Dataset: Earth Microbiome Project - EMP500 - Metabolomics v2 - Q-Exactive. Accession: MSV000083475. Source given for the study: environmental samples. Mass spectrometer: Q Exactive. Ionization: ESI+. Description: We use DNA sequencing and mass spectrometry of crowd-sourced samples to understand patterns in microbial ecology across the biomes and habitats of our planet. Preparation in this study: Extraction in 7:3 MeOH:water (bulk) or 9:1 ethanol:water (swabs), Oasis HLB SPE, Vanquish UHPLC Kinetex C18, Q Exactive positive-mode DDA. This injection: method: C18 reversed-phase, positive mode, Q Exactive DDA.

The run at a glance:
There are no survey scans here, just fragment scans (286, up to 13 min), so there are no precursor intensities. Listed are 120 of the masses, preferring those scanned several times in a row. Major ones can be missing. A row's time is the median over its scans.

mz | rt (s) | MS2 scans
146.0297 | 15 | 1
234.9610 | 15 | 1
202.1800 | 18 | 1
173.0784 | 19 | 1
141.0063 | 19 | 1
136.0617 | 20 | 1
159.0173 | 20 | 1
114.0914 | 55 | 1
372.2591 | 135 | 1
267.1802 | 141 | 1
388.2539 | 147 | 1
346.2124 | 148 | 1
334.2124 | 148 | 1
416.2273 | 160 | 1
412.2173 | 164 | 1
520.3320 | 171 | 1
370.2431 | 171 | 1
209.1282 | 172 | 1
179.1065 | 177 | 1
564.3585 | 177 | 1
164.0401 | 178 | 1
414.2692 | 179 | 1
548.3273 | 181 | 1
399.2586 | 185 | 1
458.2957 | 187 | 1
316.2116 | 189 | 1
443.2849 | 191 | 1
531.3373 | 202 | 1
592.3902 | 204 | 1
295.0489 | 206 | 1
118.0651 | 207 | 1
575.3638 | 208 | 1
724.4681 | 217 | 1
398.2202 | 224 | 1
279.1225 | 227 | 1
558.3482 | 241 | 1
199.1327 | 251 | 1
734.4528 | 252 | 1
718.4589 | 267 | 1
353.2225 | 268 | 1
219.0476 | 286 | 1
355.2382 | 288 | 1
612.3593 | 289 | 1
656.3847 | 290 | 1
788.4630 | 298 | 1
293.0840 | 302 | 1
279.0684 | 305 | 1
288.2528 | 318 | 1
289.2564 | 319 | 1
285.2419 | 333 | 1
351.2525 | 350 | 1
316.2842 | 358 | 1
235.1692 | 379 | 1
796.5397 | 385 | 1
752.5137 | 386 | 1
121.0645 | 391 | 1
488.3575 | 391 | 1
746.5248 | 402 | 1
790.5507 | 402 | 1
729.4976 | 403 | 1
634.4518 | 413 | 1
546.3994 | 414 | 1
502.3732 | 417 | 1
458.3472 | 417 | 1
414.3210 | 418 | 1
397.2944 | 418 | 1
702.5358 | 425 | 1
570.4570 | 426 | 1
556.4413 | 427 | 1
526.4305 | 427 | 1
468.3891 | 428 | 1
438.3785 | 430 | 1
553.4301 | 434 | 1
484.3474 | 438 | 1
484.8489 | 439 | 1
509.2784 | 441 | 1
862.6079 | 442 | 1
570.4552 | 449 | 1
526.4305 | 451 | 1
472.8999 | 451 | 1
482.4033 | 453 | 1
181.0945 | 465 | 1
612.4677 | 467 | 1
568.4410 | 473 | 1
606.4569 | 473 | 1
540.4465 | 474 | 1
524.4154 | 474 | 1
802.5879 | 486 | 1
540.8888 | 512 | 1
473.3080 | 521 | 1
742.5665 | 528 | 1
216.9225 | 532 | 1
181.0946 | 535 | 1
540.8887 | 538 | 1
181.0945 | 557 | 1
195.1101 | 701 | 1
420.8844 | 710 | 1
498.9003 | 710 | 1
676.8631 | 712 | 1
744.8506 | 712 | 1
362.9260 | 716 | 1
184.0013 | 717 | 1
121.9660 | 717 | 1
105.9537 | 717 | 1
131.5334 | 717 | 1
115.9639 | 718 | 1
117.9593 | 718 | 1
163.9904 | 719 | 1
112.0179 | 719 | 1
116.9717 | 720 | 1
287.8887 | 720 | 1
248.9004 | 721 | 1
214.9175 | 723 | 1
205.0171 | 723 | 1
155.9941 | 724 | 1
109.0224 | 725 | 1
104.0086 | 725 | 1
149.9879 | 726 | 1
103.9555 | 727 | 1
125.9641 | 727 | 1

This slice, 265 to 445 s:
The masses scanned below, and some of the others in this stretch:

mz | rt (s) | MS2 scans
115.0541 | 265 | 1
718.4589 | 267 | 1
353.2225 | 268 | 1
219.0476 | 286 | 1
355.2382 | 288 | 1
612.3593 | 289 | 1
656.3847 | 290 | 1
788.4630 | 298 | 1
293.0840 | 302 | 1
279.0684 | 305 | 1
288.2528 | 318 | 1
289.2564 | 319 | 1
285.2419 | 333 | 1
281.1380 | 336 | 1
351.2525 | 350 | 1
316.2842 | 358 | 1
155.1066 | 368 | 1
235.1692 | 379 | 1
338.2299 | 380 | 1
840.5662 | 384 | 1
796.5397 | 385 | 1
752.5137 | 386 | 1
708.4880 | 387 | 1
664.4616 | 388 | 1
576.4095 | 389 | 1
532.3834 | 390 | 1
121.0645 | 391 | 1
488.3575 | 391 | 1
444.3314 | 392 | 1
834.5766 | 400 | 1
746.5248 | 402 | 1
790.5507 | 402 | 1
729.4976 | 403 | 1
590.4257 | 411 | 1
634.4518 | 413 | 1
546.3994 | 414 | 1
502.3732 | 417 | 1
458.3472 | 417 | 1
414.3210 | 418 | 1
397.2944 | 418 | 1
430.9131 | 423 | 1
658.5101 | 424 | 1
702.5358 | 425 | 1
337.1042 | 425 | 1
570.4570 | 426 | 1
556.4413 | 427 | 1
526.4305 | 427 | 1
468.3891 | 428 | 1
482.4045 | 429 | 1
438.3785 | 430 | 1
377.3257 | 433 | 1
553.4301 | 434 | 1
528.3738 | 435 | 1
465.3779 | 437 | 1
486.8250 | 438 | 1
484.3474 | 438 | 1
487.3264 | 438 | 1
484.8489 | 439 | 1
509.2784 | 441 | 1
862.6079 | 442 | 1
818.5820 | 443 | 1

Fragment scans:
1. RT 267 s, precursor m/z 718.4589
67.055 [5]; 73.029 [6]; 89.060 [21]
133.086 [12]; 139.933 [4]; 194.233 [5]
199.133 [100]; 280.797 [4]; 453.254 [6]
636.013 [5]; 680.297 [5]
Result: C33H68NO15+; most likely C33H64O15 as [M+NH4]+. No structure assigned.
Assigned peaks: 67.055 = C5H7+; 73.029 = C3H5O2+; 89.060 = C4H9O2+; 133.086 = C6H13O3+; 199.133 = C11H19O3+

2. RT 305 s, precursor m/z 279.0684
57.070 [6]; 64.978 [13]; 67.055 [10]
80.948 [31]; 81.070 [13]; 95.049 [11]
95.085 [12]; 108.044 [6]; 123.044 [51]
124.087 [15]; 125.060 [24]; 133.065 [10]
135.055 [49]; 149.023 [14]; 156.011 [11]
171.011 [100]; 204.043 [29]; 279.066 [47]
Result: Likely 1-methoxy-4-(4-methoxyphenyl)sulfonylbenzene, COc1ccc(S(=O)(=O)c2ccc(OC)cc2)cc1 (C14H14O4S, [M+H]+). Class: Benzene and substituted derivatives.
Assigned peaks: 57.070 = C4H9+; 67.055 = C5H7+; 81.070 = C6H9+ (loss of C8H6O4S); 95.049 = C6H7O+ (loss of C8H8O3S); 95.085 = C7H11+ (loss of C7H4O4S); 123.044 = C7H7O2+ (loss of C7H8O2S); 125.060 = C7H9O2+ (loss of C7H6O2S); 133.065 = C9H9O+ (loss of C5H6O3S); 149.023 = C8H5O3+ (loss of C6H10OS); 171.011 = C7H7O3S+ (*S(=O)(=O)c1ccc(OC)cc1); 279.066 = C14H15O4S+ precursor
Structure candidates for C14H14O4S [M+H]+, most likely first: 1-methoxy-4-(4-methoxyphenyl)sulfonylbenzene, COc1ccc(S(=O)(=O)c2ccc(OC)cc2)cc1 (0.73); something else (0.27)

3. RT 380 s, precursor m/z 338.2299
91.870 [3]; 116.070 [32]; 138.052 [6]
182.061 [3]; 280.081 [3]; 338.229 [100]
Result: [M+Na]+ of C17H33NO4; probably 3-hydroxy-2-(tetradecanoylamino)propanoic acid, CCCCCCCCCCCCCC(=O)NC(CO)C(=O)O or a near isomer. Class: Carboxylic acids and derivatives. This ion alone may not settle the call.
Assigned peaks: 116.070 = C5H10NO2+; 138.052 = C5H9NNaO2+; 338.229 = C17H33NNaO4+ precursor

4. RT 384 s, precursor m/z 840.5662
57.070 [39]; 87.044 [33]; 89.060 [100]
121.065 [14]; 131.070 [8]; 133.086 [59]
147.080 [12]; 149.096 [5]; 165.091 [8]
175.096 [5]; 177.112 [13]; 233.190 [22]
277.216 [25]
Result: C42H82NO15+; most likely C42H78O15 as [M+NH4]+. No structure assigned.
Assigned peaks: 57.070 = C4H9+; 87.044 = C4H7O2+; 89.060 = C4H9O2+; 121.065 = C8H9O+; 131.070 = C6H11O3+; 133.086 = C6H13O3+; 147.080 = C10H11O+; 149.096 = C10H13O+; 165.091 = C10H13O2+; 175.096 = C8H15O4+; 177.112 = C8H17O4+; 233.190 = C16H25O+; 277.216 = C18H29O2+

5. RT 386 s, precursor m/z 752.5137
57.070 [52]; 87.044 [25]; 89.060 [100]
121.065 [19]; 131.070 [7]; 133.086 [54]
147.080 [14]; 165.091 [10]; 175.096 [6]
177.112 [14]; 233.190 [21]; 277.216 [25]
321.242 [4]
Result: Likely CC(C)(C)CC(C)(C)c1ccc(OCCOCCOCCOCCOCCOCCOCCOCCOCCOCCOCCOCCO)cc1 (C38H70O13, [M+NH4]+). Class: Benzene and substituted derivatives.
Assigned peaks: 57.070 = C4H9+ (*C(C)(C)C); 87.044 = C4H7O2+; 89.060 = C4H9O2+ (*CCOCCO); 121.065 = C8H9O+; 131.070 = C6H11O3+; 133.086 = C6H13O3+ (*CCOCCOCCO); 147.080 = C10H11O+; 165.091 = C10H13O2+; 175.096 = C8H15O4+; 177.112 = C8H17O4+ (*CCOCCOCCOCCO); 233.190 = C16H25O+ (*CCOc1ccc(C(C)(C)CC(C)(C)C)cc1); 277.216 = C18H29O2+ (*CCOCCOc1ccc(C(C)(C)CC(C)(C)C)cc1); 321.242 = C20H33O3+ (*CCOCCOCCOc1ccc(C(C)(C)CC(C)(C)C)cc1)
Structure candidates for C38H70O13 [M+NH4]+, most likely first: CC(C)(C)CC(C)(C)c1ccc(OCCOCCOCCOCCOCCOCCOCCOCCOCCOCCOCCOCCO)cc1 (0.75); CCCCCCCCc1ccc(OCCOCCOCCOCCOCCOCCOCCOCCOCCOCCOCCOCCO)cc1 (0.04); something else (0.21)

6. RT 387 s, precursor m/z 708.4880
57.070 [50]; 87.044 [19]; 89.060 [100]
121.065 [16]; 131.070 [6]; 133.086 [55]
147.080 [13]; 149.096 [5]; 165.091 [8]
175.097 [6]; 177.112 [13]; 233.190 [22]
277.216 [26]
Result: Likely Octoxynol-11, CC(C)(C)CC(C)(C)c1ccc(OCCOCCOCCOCCOCCOCCOCCOCCOCCOCCOCCO)cc1 (C36H66O12, [M+NH4]+). Class: Benzene and substituted derivatives.
Assigned peaks: 57.070 = C4H9+ (*C(C)(C)C); 87.044 = C4H7O2+; 89.060 = C4H9O2+ (*CCOCCO); 121.065 = C8H9O+; 131.070 = C6H11O3+; 133.086 = C6H13O3+ (*CCOCCOCCO); 147.080 = C10H11O+; 149.096 = C10H13O+; 165.091 = C10H13O2+; 175.097 = C8H15O4+; 177.112 = C8H17O4+ (*CCOCCOCCOCCO); 233.190 = C16H25O+ (*CCOc1ccc(C(C)(C)CC(C)(C)C)cc1); 277.216 = C18H29O2+ (*CCOCCOc1ccc(C(C)(C)CC(C)(C)C)cc1)
Structure candidates for C36H66O12 [M+NH4]+, most likely first: Octoxynol-11, CC(C)(C)CC(C)(C)c1ccc(OCCOCCOCCOCCOCCOCCOCCOCCOCCOCCOCCO)cc1 (0.75); CCCCCCCCc1ccc(OCCOCCOCCOCCOCCOCCOCCOCCOCCOCCOCCO)cc1 (0.03); something else (0.22)

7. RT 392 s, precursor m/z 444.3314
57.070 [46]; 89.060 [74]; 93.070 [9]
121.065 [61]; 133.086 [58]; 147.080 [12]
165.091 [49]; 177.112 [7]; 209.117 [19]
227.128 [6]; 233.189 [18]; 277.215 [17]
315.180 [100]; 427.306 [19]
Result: Likely CC(C)(C)CC(C)(C)c1ccc(OCCOCCOCCOCCOCCO)cc1 (C24H42O6, [M+NH4]+). Class: Benzene and substituted derivatives.
Assigned peaks: 57.070 = C4H9+ (*C(C)(C)C); 93.070 = C7H9+; 121.065 = C8H9O+; 147.080 = C10H11O+; 165.091 = C10H13O2+; 209.117 = C12H17O3+; 227.128 = C12H19O4+; 233.189 = C16H25O+ (*CCOc1ccc(C(C)(C)CC(C)(C)C)cc1); 315.180 = C16H27O6+ (*c1ccc(OCCOCCOCCOCCOCCO)cc1); 427.306 = C24H43O6+ (loss of NH3)
Structure candidates for C24H42O6 [M+NH4]+, most likely first: CC(C)(C)CC(C)(C)c1ccc(OCCOCCOCCOCCOCCO)cc1 (0.77); something else (0.23)

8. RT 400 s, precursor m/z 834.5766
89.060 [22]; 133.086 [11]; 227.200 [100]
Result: [M+NH4]+ of C40H80O16; probably CCCCCCCCCCCC(=O)OCCOCCOCCOCCOCCOCCOCCOCCOCCOCCOCCOCCOCCOCCO or a near isomer.
Assigned peaks: 89.060 = C4H9O2+; 133.086 = C6H13O3+; 227.200 = C14H27O2+

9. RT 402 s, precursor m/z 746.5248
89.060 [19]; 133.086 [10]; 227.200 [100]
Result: [M+NH4]+ of C36H72O14; probably CCCCCCCCCCCC(=O)OCCOCCOCCOCCOCCOCCOCCOCCOCCOCCOCCOCCO or a near isomer. Class: Fatty Acyls.
Assigned peaks: 89.060 = C4H9O2+; 133.086 = C6H13O3+; 227.200 = C14H27O2+

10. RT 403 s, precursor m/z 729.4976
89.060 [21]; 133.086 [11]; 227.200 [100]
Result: Appears at about the same time as scan 9, and together they fit one molecule, C36H72O14, as [M+NH4]+ there and [M+H]+ here. [M+H]+ of C36H72O14; probably CCCCCCCCCCCC(=O)OCCOCCOCCOCCOCCOCCOCCOCCOCCOCCOCCOCCO or a near isomer.
Assigned peaks: 89.060 = C4H9O2+; 133.086 = C6H13O3+; 227.200 = C14H27O2+

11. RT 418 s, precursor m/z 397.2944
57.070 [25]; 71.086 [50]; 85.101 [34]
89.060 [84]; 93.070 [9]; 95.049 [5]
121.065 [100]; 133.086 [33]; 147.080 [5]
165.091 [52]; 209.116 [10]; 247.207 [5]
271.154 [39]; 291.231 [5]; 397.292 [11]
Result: C23H41O5+; most likely C23H40O5 as [M+H]+. No structure assigned.
Assigned peaks: 57.070 = C4H9+; 71.086 = C5H11+; 85.101 = C6H13+; 93.070 = C7H9+; 95.049 = C6H7O+; 121.065 = C8H9O+; 147.080 = C10H11O+; 165.091 = C10H13O2+; 209.116 = C12H17O3+ (loss of C11H24O2); 271.154 = C14H23O5+ (loss of C9H18); 291.231 = C19H31O2+ (loss of C4H10O3); 397.292 = C23H41O5+ precursor
Structure candidates for C23H40O5 [M+H]+, most likely first: CCCCCCC(C)(C)c1ccc(OCCOCCOCCOCCO)cc1 (0.17); nonoxynol 4, CCCCCCCCCc1ccc(OCCOCCOCCOCCO)cc1 (0.15); something else (0.68)

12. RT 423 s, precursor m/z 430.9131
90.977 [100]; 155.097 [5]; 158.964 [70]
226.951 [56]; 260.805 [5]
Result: Reads as salt cluster ion.

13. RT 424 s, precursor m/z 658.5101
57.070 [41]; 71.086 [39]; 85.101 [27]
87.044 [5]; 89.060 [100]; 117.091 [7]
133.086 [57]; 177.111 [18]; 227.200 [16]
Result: Tentatively C13-Alcohol-10-ethoxylate, CCCCCCCCCCCCCOCCOCCOCCOCCOCCOCCOCCOCCOCCOCCO or a related isomer (C33H68O11, [M+NH4]+). Class: Organooxygen compounds.
Assigned peaks: 57.070 = C4H9+; 71.086 = C5H11+; 85.101 = C6H13+; 87.044 = C4H7O2+; 89.060 = C4H9O2+; 117.091 = C6H13O2+; 133.086 = C6H13O3+; 177.111 = C8H17O4+; 227.200 = C14H27O2+
Structure candidates for C33H68O11 [M+NH4]+, most likely first: C13-Alcohol-10-ethoxylate, CCCCCCCCCCCCCOCCOCCOCCOCCOCCOCCOCCOCCOCCOCCO (0.38); CC(C)CCCCCCCCCCOCCOCCOCCOCCOCCOCCOCCOCCOCCOCCO (0.04); something else (0.58)

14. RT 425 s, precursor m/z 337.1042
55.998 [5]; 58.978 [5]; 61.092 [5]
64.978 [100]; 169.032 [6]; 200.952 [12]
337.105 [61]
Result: Tentative composition C18H18NaO5+. This scan alone may not settle the call. Much of the strong signal is not assigned to this ion.

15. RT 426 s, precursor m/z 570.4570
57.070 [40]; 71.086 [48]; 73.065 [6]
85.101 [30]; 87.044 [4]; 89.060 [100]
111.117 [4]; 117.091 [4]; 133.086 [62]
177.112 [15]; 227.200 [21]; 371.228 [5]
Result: Tentatively CCCCCCCCCCCCCOCCOCCOCCOCCOCCOCCOCCOCCO or a related isomer (C29H60O9, [M+NH4]+). Class: Organooxygen compounds.
Assigned peaks: 57.070 = C4H9+; 71.086 = C5H11+; 73.065 = C4H9O+; 85.101 = C6H13+; 87.044 = C4H7O2+; 89.060 = C4H9O2+; 111.117 = C8H15+; 117.091 = C6H13O2+; 133.086 = C6H13O3+; 177.112 = C8H17O4+; 227.200 = C14H27O2+; 371.228 = C16H35O9+ (loss of C13H29N)
Structure candidates for C29H60O9 [M+NH4]+, most likely first: CCCCCCCCCCCCCOCCOCCOCCOCCOCCOCCOCCOCCO (0.41); CC(C)CCCCCCCCCCOCCOCCOCCOCCOCCOCCOCCOCCO (0.10); something else (0.49)

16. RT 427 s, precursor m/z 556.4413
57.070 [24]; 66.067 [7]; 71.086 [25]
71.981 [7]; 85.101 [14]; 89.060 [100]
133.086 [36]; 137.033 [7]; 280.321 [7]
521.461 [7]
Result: [M+NH4]+ of C28H58O9; probably Octaethylene glycol monododecyl ether, CCCCCCCCCCCCOCCOCCOCCOCCOCCOCCOCCOCCO or a near isomer.
Assigned peaks: 57.070 = C4H9+; 71.086 = C5H11+; 85.101 = C6H13+; 89.060 = C4H9O2+; 133.086 = C6H13O3+

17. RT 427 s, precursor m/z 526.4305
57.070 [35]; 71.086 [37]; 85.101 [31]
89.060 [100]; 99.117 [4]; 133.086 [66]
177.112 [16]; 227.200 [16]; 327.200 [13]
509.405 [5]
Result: Tentatively CCCCCCCCCCCCCOCCOCCOCCOCCOCCOCCOCCO or a related isomer (C27H56O8, [M+NH4]+). Class: Organooxygen compounds.
Assigned peaks: 57.070 = C4H9+; 71.086 = C5H11+; 85.101 = C6H13+; 99.117 = C7H15+; 227.200 = C14H27O2+; 327.200 = C14H31O8+ (loss of C13H29N); 509.405 = C27H57O8+ (loss of NH3)

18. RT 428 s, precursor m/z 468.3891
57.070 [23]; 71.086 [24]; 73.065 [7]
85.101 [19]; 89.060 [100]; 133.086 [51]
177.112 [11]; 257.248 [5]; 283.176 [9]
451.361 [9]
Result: Tentatively Hexaethylene glycol monododecyl ether, CCCCCCCCCCCCOCCOCCOCCOCCOCCOCCO or a related isomer (C24H50O7, [M+NH4]+). Class: Organooxygen compounds.
Assigned peaks: 57.070 = C4H9+; 71.086 = C5H11+; 73.065 = C4H9O+; 85.101 = C6H13+; 257.248 = C16H33O2+; 451.361 = C24H51O7+ (loss of NH3)

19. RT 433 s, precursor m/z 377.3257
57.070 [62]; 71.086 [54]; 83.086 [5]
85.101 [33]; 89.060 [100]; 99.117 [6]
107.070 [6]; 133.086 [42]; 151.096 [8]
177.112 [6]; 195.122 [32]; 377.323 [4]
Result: Tentatively 2-[2-[2-(2-tridecoxyethoxy)ethoxy]ethoxy]ethanol, CCCCCCCCCCCCCOCCOCCOCCOCCO or a related isomer (C21H44O5, [M+H]+). Class: Organooxygen compounds.
Assigned peaks: 57.070 = C4H9+; 71.086 = C5H11+; 83.086 = C6H11+; 85.101 = C6H13+; 99.117 = C7H15+; 107.070 = C4H11O3+; 151.096 = C6H15O4+; 195.122 = C8H19O5+ (loss of C13H26); 377.323 = C21H45O5+ precursor

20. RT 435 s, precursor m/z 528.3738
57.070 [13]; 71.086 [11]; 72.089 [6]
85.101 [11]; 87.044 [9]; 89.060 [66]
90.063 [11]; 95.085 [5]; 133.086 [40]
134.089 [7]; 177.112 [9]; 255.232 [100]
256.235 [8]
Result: Tentative formulas, best first: C25H54NO10+ 0.64. Top candidate: [M+NH4]+ of C25H50O10. Assuming C25H54NO10+: assigned ions: 255.232 C16H31O2+, 177.112 C8H17O4+, 133.086 C6H13O3+, 95.085 C7H11+, 89.060 C4H9O2+, 87.044 C4H7O2+, 85.101 C6H13+, 71.086 C5H11+, 57.070 C4H9+. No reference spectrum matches.

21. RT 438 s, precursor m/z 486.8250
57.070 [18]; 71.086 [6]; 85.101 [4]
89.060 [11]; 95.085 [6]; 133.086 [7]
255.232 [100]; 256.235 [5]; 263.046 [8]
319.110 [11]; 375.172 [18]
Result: By mass alone: 133.086 C6H13O3+, 95.085 C7H11+, 89.060 C4H9O2+, 71.086 C5H11+, 57.070 C4H9+. No confident formula. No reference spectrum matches.

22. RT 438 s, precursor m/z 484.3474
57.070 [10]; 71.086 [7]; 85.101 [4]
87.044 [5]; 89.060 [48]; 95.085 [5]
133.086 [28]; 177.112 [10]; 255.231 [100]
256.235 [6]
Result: Tentative composition C23H50NO9+. This spectrum alone may not be enough to confirm it.
Assigned peaks: 57.070 = C4H9+; 71.086 = C5H11+; 85.101 = C6H13+; 87.044 = C4H7O2+; 89.060 = C4H9O2+; 95.085 = C7H11+; 133.086 = C6H13O3+; 177.112 = C8H17O4+; 255.231 = C16H31O2+

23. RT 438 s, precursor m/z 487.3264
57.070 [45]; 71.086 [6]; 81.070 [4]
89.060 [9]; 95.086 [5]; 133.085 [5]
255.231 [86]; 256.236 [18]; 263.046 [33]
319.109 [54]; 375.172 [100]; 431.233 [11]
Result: By mass alone: 89.060 C4H9O2+, 71.086 C5H11+, 57.070 C4H9+. No confident formula. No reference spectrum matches.

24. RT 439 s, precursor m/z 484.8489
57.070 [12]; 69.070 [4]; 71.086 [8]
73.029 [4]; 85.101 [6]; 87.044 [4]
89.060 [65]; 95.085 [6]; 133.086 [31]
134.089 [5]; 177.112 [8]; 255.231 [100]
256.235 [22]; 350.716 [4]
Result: By mass alone: 133.086 C6H13O3+, 95.085 C7H11+, 89.060 C4H9O2+, 85.101 C6H13+, 71.086 C5H11+, 57.070 C4H9+. Often a marker: 133.086 (polyethylene glycol unit), 89.060 (polyethylene glycol unit); isomers are possible. No confident formula. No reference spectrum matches.

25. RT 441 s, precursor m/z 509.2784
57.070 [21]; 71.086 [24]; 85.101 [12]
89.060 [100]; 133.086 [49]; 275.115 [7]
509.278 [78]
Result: Tentative composition C29H43NaO4P+. This ion alone may not settle the call.

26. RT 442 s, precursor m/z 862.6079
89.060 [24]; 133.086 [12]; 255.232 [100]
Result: [M+NH4]+ of C42H84O16; probably CCCCCCCCCCCCCC(=O)OCCOCCOCCOCCOCCOCCOCCOCCOCCOCCOCCOCCOCCOCCO or a near isomer. Class: Fatty Acyls.
Assigned peaks: 89.060 = C4H9O2+; 133.086 = C6H13O3+; 255.232 = C16H31O2+

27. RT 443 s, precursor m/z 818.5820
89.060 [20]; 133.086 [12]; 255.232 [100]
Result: [M+NH4]+ of C40H80O15; probably CCCCCCCCCCCCCC(=O)OCCOCCOCCOCCOCCOCCOCCOCCOCCOCCOCCOCCOCCO or a near isomer.
Assigned peaks: 89.060 = C4H9O2+; 133.086 = C6H13O3+; 255.232 = C16H31O2+

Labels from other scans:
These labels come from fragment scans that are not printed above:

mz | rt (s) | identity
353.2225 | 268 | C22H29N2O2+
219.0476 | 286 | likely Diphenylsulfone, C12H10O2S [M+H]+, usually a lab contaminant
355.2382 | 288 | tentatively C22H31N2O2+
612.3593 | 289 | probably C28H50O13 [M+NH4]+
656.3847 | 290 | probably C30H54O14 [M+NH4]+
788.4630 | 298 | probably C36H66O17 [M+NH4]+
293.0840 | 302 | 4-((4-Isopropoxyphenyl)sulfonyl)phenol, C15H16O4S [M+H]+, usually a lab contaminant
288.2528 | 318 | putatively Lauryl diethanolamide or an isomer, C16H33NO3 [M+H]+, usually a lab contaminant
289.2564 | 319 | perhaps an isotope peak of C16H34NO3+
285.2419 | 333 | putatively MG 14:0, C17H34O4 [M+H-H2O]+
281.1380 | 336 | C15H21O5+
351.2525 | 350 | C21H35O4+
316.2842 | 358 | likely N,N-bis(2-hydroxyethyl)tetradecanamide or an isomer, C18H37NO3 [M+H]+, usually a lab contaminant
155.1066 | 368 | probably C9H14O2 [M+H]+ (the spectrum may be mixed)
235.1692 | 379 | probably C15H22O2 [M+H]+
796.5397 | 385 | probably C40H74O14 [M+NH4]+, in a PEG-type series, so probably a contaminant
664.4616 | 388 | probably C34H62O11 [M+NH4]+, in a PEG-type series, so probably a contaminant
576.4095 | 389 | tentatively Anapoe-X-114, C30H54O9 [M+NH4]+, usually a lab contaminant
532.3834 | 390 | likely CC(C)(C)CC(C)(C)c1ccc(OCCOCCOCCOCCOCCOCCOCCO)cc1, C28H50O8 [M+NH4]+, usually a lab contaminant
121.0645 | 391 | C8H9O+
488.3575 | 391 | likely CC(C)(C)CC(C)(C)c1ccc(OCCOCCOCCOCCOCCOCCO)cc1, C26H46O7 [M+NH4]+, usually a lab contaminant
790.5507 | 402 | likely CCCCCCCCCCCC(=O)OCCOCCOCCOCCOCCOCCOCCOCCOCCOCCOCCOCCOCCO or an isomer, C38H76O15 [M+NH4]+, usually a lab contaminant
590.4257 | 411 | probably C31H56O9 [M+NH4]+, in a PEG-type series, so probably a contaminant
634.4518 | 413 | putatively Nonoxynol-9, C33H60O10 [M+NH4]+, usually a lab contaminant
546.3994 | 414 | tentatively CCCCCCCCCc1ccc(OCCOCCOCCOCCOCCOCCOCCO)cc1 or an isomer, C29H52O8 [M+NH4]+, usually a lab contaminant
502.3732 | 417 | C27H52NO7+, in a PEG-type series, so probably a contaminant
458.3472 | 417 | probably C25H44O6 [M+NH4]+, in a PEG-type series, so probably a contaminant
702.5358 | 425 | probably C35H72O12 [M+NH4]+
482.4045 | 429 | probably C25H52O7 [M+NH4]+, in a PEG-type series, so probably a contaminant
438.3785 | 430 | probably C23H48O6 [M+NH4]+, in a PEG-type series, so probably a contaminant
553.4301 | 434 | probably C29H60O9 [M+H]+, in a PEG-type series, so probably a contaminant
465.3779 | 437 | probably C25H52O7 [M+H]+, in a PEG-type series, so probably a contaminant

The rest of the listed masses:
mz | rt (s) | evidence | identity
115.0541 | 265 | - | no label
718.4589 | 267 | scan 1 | probably C33H64O15 [M+NH4]+
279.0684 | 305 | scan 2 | likely 1-methoxy-4-(4-methoxyphenyl)sulfonylbenzene, C14H14O4S [M+H]+
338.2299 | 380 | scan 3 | likely 3-hydroxy-2-(tetradecanoylamino)propanoic acid or an isomer, C17H33NO4 [M+Na]+
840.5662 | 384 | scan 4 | probably C42H78O15 [M+NH4]+, in a PEG-type series, so probably a contaminant
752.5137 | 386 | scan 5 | likely CC(C)(C)CC(C)(C)c1ccc(OCCOCCOCCOCCOCCOCCOCCOCCOCCOCCOCCOCCO)cc1, C38H70O13 [M+NH4]+, usually a lab contaminant
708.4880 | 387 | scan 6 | likely Octoxynol-11, C36H66O12 [M+NH4]+, usually a lab contaminant
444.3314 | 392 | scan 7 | likely CC(C)(C)CC(C)(C)c1ccc(OCCOCCOCCOCCOCCO)cc1, C24H42O6 [M+NH4]+, usually a lab contaminant
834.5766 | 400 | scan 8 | likely CCCCCCCCCCCC(=O)OCCOCCOCCOCCOCCOCCOCCOCCOCCOCCOCCOCCOCCOCCO or an isomer, C40H80O16 [M+NH4]+, usually a lab contaminant
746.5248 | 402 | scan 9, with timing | probably [M+NH4]+ of the molecule that gives 729.4976 (C36H72O14), usually a lab contaminant
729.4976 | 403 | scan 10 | likely CCCCCCCCCCCC(=O)OCCOCCOCCOCCOCCOCCOCCOCCOCCOCCOCCOCCO or an isomer, C36H72O14 [M+H]+, usually a lab contaminant
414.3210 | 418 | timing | probably [M+NH4]+ of the molecule that gives 397.2944 (C23H40O5)
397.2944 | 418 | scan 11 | probably C23H40O5 [M+H]+
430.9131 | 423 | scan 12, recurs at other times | probably a salt cluster ion (perhaps background, or a peak's tail)
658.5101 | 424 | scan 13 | tentatively C13-Alcohol-10-ethoxylate or an isomer, C33H68O11 [M+NH4]+, usually a lab contaminant
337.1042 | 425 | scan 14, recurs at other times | tentatively C18H18NaO5+ (the spectrum may be mixed) (perhaps background, or a peak's tail)
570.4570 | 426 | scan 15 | tentatively CCCCCCCCCCCCCOCCOCCOCCOCCOCCOCCOCCOCCO or an isomer, C29H60O9 [M+NH4]+, usually a lab contaminant
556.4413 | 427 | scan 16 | likely Octaethylene glycol monododecyl ether or an isomer, C28H58O9 [M+NH4]+, usually a lab contaminant
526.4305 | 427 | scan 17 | tentatively CCCCCCCCCCCCCOCCOCCOCCOCCOCCOCCOCCO or an isomer, C27H56O8 [M+NH4]+, usually a lab contaminant
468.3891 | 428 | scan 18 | tentatively Hexaethylene glycol monododecyl ether or an isomer, C24H50O7 [M+NH4]+, usually a lab contaminant
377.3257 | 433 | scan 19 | tentatively 2-[2-[2-(2-tridecoxyethoxy)ethoxy]ethoxy]ethanol or an isomer, C21H44O5 [M+H]+, usually a lab contaminant
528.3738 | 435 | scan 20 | no label
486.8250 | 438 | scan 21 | no label
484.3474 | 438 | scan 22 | tentatively C23H50NO9+
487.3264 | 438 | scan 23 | no label
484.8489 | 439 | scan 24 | no label
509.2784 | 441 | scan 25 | tentatively C29H43NaO4P+
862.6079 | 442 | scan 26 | likely CCCCCCCCCCCCCC(=O)OCCOCCOCCOCCOCCOCCOCCOCCOCCOCCOCCOCCOCCOCCO or an isomer, C42H84O16 [M+NH4]+, usually a lab contaminant
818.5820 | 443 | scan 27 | likely CCCCCCCCCCCCCC(=O)OCCOCCOCCOCCOCCOCCOCCOCCOCCOCCOCCOCCOCCO or an isomer, C40H80O15 [M+NH4]+, usually a lab contaminant

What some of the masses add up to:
- At 403 s, 2 masses probably come from one molecule, likely CCCCCCCCCCCC(=O)OCCOCCOCCOCCOCCOCCOCCOCCOCCOCCOCCOCCO or an isomer (C36H72O14), usually a lab contaminant: 729.4976 [M+H]+ and 746.5248 [M+NH4]+.
- At 418 s, 2 masses probably come from one molecule, C23H40O5: 397.2944 [M+H]+ and 414.3210 [M+NH4]+.